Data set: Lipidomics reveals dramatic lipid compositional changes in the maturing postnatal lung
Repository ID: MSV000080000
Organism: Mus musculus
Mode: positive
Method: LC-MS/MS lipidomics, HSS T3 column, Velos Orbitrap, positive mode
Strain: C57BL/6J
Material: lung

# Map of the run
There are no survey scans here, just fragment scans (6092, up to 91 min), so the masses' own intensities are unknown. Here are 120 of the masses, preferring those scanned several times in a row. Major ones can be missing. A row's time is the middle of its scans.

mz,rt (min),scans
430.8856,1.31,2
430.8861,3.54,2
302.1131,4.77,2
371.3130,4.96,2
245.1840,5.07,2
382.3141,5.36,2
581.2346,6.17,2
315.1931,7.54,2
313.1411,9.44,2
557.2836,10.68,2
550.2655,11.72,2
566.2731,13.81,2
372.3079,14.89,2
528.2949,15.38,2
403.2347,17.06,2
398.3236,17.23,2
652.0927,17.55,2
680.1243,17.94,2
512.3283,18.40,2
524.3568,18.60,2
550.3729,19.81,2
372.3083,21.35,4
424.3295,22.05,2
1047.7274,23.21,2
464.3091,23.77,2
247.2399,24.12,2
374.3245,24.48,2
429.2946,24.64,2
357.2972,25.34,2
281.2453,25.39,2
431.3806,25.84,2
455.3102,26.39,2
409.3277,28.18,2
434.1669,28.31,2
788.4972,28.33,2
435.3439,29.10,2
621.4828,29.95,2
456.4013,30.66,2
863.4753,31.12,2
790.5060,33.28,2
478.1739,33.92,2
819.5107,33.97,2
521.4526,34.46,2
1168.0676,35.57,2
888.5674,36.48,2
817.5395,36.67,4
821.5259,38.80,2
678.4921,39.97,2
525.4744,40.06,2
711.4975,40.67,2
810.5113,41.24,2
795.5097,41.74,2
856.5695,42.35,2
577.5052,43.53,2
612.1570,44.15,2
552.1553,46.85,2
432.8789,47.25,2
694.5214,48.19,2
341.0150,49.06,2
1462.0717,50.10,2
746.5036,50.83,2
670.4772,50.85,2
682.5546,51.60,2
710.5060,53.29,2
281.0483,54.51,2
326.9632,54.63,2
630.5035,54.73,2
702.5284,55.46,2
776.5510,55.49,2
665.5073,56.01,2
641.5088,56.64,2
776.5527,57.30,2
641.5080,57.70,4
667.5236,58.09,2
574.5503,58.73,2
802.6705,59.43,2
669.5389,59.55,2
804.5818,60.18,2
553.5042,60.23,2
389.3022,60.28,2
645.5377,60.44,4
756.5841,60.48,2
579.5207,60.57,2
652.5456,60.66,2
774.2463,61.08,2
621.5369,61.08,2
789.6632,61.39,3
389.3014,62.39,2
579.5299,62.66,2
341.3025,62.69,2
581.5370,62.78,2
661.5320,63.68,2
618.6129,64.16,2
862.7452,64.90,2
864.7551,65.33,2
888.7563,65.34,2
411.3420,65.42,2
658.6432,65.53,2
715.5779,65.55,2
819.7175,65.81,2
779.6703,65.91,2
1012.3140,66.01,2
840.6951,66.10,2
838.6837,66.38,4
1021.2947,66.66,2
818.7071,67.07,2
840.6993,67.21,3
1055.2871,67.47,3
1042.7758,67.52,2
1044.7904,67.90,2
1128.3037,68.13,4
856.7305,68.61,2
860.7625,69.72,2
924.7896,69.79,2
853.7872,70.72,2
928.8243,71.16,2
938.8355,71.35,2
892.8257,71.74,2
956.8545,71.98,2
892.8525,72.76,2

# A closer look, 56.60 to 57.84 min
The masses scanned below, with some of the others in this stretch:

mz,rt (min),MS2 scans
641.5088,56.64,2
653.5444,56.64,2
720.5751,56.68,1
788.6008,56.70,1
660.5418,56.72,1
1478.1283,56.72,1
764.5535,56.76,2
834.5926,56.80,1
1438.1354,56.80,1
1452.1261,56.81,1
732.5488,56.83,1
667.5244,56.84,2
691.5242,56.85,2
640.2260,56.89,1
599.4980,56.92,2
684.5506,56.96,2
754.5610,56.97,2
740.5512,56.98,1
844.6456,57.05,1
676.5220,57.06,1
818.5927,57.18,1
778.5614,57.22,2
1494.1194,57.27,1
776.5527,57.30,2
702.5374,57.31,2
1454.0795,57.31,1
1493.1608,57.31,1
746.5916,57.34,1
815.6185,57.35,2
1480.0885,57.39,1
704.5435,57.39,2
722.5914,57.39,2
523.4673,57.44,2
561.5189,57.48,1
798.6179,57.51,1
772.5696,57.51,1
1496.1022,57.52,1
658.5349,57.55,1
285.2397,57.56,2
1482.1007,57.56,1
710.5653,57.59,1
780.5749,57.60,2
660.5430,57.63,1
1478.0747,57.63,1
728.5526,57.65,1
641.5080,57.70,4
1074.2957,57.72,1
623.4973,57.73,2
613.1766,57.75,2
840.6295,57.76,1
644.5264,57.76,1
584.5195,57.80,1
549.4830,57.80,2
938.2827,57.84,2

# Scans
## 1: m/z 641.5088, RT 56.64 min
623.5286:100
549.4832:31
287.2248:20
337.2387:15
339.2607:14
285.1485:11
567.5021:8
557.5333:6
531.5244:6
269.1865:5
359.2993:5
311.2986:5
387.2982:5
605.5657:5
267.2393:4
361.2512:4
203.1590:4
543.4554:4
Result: The ion is C41H69O5+. This scan alone may not settle the call. Some main peaks are unassigned, so the spectrum may be mixed.

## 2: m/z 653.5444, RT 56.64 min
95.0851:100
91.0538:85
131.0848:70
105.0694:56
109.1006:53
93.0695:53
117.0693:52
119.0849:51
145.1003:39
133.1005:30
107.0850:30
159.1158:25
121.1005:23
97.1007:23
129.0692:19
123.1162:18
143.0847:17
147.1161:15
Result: The ion is C43H73O4+. Estimated probability 0.98. Likely class: Glycerolipids.
Fragment ions:
  91.0538: C7H7+
  93.0695: C7H9+
  95.0851: C7H11+
  97.1007: C7H13+
  105.0694: C8H9+
  107.0850: C8H11+
  109.1006: C8H13+
  117.0693: C9H9+
  119.0849: C9H11+
  121.1005: C9H13+
  123.1162: C9H15+
  129.0692: C10H9+
  131.0848: C10H11+
  133.1005: C10H13+
  143.0847: C11H11+
  145.1003: C11H13+
  147.1161: C11H15+
  159.1158: C12H15+

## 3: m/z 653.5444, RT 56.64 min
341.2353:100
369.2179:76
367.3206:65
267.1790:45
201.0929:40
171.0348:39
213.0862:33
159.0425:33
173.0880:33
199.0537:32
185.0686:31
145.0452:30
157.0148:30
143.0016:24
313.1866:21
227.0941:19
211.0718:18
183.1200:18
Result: The ion is C43H73O4+. This scan alone may not settle the call. Some main peaks are unassigned, so the spectrum may be mixed.

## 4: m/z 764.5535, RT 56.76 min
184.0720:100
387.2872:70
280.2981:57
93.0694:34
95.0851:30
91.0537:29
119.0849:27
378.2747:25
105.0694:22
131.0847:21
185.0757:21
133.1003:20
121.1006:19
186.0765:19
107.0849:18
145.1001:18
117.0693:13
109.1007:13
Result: Lipid: PC O-36:6 (C44H78NO7P, [M+H]+).
Fragment ions:
  91.0537: C7H7+
  93.0694: C7H9+
  95.0851: C7H11+
  105.0694: C8H9+
  107.0849: C8H11+
  109.1007: C8H13+
  117.0693: C9H9+
  119.0849: C9H11+
  121.1006: C9H13+
  131.0847: C10H11+
  133.1003: C10H13+
  145.1001: C11H13+
  184.0720: C5H15NO4P+
  280.2981: C19H38N+
  378.2747: C19H41NO4P+
  387.2872: C25H39O3+

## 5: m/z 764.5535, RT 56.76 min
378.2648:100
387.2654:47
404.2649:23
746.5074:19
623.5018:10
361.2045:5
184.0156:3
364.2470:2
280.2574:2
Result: The ion is C44H79NO7P+. Estimated probability 0.97. Likely class: Glycerophospholipids. This scan alone may not settle the call.
Fragment ions:
  623.5018: C41H67O4+

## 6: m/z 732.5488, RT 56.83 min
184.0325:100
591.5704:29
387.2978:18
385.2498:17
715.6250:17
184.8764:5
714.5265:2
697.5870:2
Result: Ion formula probably C47H74NO5+. Another ion of the same compound would help confirm this.

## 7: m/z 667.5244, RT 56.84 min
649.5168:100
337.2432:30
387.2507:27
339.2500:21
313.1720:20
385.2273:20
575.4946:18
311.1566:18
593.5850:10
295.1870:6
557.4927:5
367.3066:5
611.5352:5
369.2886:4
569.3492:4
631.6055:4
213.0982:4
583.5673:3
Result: C43H71O5+; most likely C43H70O5 as [M+H]+. No structure assigned. Estimated probability 0.71.
Fragment ions:
  339.2500: C20H35O4+
  387.2507: C24H35O4+
  611.5352: C41H71O3+ loss of C2O2
  649.5168: C43H69O4+ loss of H2O

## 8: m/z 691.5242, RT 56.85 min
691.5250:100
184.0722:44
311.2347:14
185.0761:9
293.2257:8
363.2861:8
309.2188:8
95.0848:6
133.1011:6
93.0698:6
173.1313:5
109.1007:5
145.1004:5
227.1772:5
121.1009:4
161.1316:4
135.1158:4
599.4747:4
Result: Formula candidates: C45H71O5+, score 0.53. Top candidate: [M+H]+ of C45H70O5. Assuming C45H71O5+: fragment formulas: 363.2861 C23H39O3+, 311.2347 C22H31O+, 309.2188 C22H29O+, 293.2257 C22H29+, 227.1772 C17H23+, 173.1313 C13H17+, 161.1316 C12H17+, 145.1004 C11H13+, 135.1158 C10H15+, 133.1011 C10H13+, 121.1009 C9H13+, 109.1007 C8H13+, 95.0848 C7H11+, 93.0698 C7H9+.

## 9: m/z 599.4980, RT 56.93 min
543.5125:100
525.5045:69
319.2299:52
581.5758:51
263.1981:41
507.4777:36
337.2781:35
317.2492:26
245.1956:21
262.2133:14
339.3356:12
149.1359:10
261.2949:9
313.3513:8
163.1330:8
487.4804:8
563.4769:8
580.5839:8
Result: Ion formula probably C39H67O4+.

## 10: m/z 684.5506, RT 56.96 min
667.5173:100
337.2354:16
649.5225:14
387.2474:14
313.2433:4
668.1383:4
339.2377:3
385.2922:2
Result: Reads as inorganic or metal-containing ion. Estimated probability 0.80.

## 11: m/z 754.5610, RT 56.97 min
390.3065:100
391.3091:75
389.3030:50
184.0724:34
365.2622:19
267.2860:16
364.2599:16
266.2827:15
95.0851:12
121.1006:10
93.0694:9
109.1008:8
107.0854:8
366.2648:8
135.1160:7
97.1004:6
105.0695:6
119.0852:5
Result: Small ions: 135.1160 C10H15+, 121.1006 C9H13+, 119.0852 C9H11+, 109.1008 C8H13+, 107.0854 C8H11+, 105.0695 C8H9+, 97.1004 C7H13+, 95.0851 C7H11+, 93.0694 C7H9+.

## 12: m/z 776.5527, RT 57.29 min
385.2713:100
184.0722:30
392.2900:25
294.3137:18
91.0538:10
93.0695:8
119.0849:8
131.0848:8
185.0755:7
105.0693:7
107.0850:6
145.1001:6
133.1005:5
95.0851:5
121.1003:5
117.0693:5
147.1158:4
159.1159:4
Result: The ion is C45H79NO7P+. Estimated probability 1.00. Likely class: Glycerophospholipids.
Fragment ions:
  91.0538: C7H7+
  93.0695: C7H9+
  95.0851: C7H11+
  105.0693: C8H9+
  107.0850: C8H11+
  117.0693: C9H9+
  119.0849: C9H11+
  121.1003: C9H13+
  131.0848: C10H11+
  133.1005: C10H13+
  145.1001: C11H13+
  184.0722: C5H15NO4P+
  294.3137: C20H40N+
  385.2713: C25H37O3+
  392.2900: C20H43NO4P+

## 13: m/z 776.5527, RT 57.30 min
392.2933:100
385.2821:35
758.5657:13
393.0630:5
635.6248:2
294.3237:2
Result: The ion is C45H79NO7P+. This scan alone may not settle the call. Estimated probability 0.98.
Fragment ions:
  392.2933: C27H38NO+

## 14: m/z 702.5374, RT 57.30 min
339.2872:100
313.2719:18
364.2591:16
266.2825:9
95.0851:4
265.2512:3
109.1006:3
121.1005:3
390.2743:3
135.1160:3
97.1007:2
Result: C39H77NO7P+; most likely C39H76NO7P as [M+H]+. No structure assigned. Estimated probability 0.98. Likely class: Glycerophospholipids.
Fragment ions:
  266.2825: C18H36N+
  313.2719: C19H37O3+
  339.2872: C21H39O3+
  364.2591: C18H39NO4P+

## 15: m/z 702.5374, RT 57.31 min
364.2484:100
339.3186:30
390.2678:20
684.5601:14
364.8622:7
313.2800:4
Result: Ion formula probably C39H77NO7P+. This scan alone may not settle the call.

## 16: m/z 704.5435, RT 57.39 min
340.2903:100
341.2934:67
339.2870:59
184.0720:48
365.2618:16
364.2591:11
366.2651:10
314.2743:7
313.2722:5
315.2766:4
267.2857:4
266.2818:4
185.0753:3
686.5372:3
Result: Ion formula probably C39H77NO7P+. What was isolated is the M+2 isotope of that ion. Estimated probability 0.52.

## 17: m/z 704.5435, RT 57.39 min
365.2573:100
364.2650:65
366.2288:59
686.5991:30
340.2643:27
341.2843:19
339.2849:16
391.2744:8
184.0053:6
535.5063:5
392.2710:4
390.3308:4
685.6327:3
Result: Ion formula probably C39H77NO7P+. What was isolated is the M+2 isotope of that ion. Estimated probability 0.55.

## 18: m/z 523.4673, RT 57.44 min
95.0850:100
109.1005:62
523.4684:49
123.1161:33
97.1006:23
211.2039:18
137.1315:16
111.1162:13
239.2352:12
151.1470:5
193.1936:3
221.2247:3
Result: Ion formula probably C33H63O4+.
Fragment ions:
  95.0850: C7H11+
  97.1006: C7H13+
  109.1005: C8H13+
  111.1162: C8H15+
  123.1161: C9H15+
  137.1315: C10H17+
  151.1470: C11H19+
  211.2039: C14H27O+
  239.2352: C16H31O+
  523.4684: C33H63O4+ precursor

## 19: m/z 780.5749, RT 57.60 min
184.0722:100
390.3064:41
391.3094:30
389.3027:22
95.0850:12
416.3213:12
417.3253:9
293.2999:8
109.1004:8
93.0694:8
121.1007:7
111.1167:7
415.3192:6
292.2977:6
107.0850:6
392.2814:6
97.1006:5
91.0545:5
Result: Small ions: 121.1007 C9H13+, 111.1167 C8H15+, 109.1004 C8H13+, 107.0850 C8H11+, 97.1006 C7H13+, 95.0850 C7H11+, 93.0694 C7H9+.

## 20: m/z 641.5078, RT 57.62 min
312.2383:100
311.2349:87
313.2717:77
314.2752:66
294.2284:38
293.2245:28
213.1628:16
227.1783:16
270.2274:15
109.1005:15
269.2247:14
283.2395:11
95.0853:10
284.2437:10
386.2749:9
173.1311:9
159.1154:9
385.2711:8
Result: Ion formula probably C41H69O5+. Estimated probability 0.85.
Fragment ions:
  95.0853: C7H11+
  109.1005: C8H13+
  159.1154: C12H15+
  173.1311: C13H17+
  213.1628: C16H21+
  227.1783: C17H23+
  269.2247: C20H29+
  283.2395: C21H31+
  293.2245: C22H29+
  311.2349: C22H31O+
  313.2717: C19H37O3+
  385.2711: C25H37O3+

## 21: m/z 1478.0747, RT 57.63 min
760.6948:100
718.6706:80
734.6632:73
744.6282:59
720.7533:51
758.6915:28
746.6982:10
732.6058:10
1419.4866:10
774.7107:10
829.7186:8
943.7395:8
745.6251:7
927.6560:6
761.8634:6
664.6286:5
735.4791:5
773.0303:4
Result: Ion formula probably C82H156N2NaO14P2+. Another ion of the same compound would help confirm this. Some main peaks are unassigned, so the spectrum may be mixed.

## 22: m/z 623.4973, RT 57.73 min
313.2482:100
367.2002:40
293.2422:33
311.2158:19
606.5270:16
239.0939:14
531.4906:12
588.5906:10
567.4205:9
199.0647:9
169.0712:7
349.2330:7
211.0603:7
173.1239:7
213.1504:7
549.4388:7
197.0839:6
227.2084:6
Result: The ion is C41H67O4+. This scan alone may not settle the call. Some main peaks are unassigned, so the spectrum may be mixed.

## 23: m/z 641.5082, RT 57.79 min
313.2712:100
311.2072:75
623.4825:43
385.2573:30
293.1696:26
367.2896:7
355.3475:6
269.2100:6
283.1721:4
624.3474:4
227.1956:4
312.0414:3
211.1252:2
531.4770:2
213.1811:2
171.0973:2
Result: The ion is C41H69O5+. This scan alone may not settle the call. Some main peaks are unassigned, so the spectrum may be mixed.

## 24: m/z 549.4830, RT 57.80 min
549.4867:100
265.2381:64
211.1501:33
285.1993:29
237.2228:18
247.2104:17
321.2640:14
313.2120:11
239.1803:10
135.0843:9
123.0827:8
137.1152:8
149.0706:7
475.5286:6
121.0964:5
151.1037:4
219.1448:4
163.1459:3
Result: The ion is C35H65O4+. This scan alone may not settle the call.

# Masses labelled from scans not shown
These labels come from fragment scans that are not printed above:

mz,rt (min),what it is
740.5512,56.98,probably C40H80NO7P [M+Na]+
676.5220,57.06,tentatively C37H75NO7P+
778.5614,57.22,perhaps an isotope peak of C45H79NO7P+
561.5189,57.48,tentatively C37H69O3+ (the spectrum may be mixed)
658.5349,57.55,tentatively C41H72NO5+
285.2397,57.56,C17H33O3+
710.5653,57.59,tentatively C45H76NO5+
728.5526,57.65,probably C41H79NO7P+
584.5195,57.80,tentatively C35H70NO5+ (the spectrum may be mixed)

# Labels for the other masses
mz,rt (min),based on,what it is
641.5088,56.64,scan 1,probably C41H69O5+ (the spectrum may be mixed)
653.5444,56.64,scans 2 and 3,C43H73O4+
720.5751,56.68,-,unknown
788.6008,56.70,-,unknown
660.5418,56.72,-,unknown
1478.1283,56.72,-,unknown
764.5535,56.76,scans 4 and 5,"PC O-36:6, C44H78NO7P [M+H]+"
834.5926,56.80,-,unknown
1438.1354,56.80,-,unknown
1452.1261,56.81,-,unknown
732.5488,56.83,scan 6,tentatively C47H74NO5+
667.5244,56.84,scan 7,probably C43H70O5 [M+H]+
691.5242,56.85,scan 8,unknown
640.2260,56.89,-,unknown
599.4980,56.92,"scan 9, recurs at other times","tentatively C39H67O4+ (perhaps background, or a peak's tail)"
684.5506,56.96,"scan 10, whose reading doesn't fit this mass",unknown
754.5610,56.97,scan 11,unknown
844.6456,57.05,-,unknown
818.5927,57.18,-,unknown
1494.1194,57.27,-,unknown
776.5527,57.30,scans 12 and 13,C45H79NO7P+
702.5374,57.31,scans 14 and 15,probably C39H76NO7P [M+H]+
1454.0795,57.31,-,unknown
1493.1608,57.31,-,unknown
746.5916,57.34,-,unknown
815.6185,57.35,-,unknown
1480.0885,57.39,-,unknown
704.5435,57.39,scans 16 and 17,perhaps an isotope peak of C39H77NO7P+
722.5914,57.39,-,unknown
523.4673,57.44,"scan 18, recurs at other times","tentatively C33H63O4+ (perhaps background, or a peak's tail)"
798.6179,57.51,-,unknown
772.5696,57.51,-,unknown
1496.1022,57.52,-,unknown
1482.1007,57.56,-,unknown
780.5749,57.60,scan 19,unknown
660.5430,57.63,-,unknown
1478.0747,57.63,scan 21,tentatively C82H156N2NaO14P2+ (the spectrum may be mixed)
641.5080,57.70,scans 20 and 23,tentatively C41H69O5+
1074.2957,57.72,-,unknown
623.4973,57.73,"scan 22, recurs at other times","probably C41H67O4+ (the spectrum may be mixed) (perhaps background, or a peak's tail)"
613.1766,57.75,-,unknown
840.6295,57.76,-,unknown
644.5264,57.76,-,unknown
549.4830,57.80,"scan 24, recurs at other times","probably C35H65O4+ (perhaps background, or a peak's tail)"
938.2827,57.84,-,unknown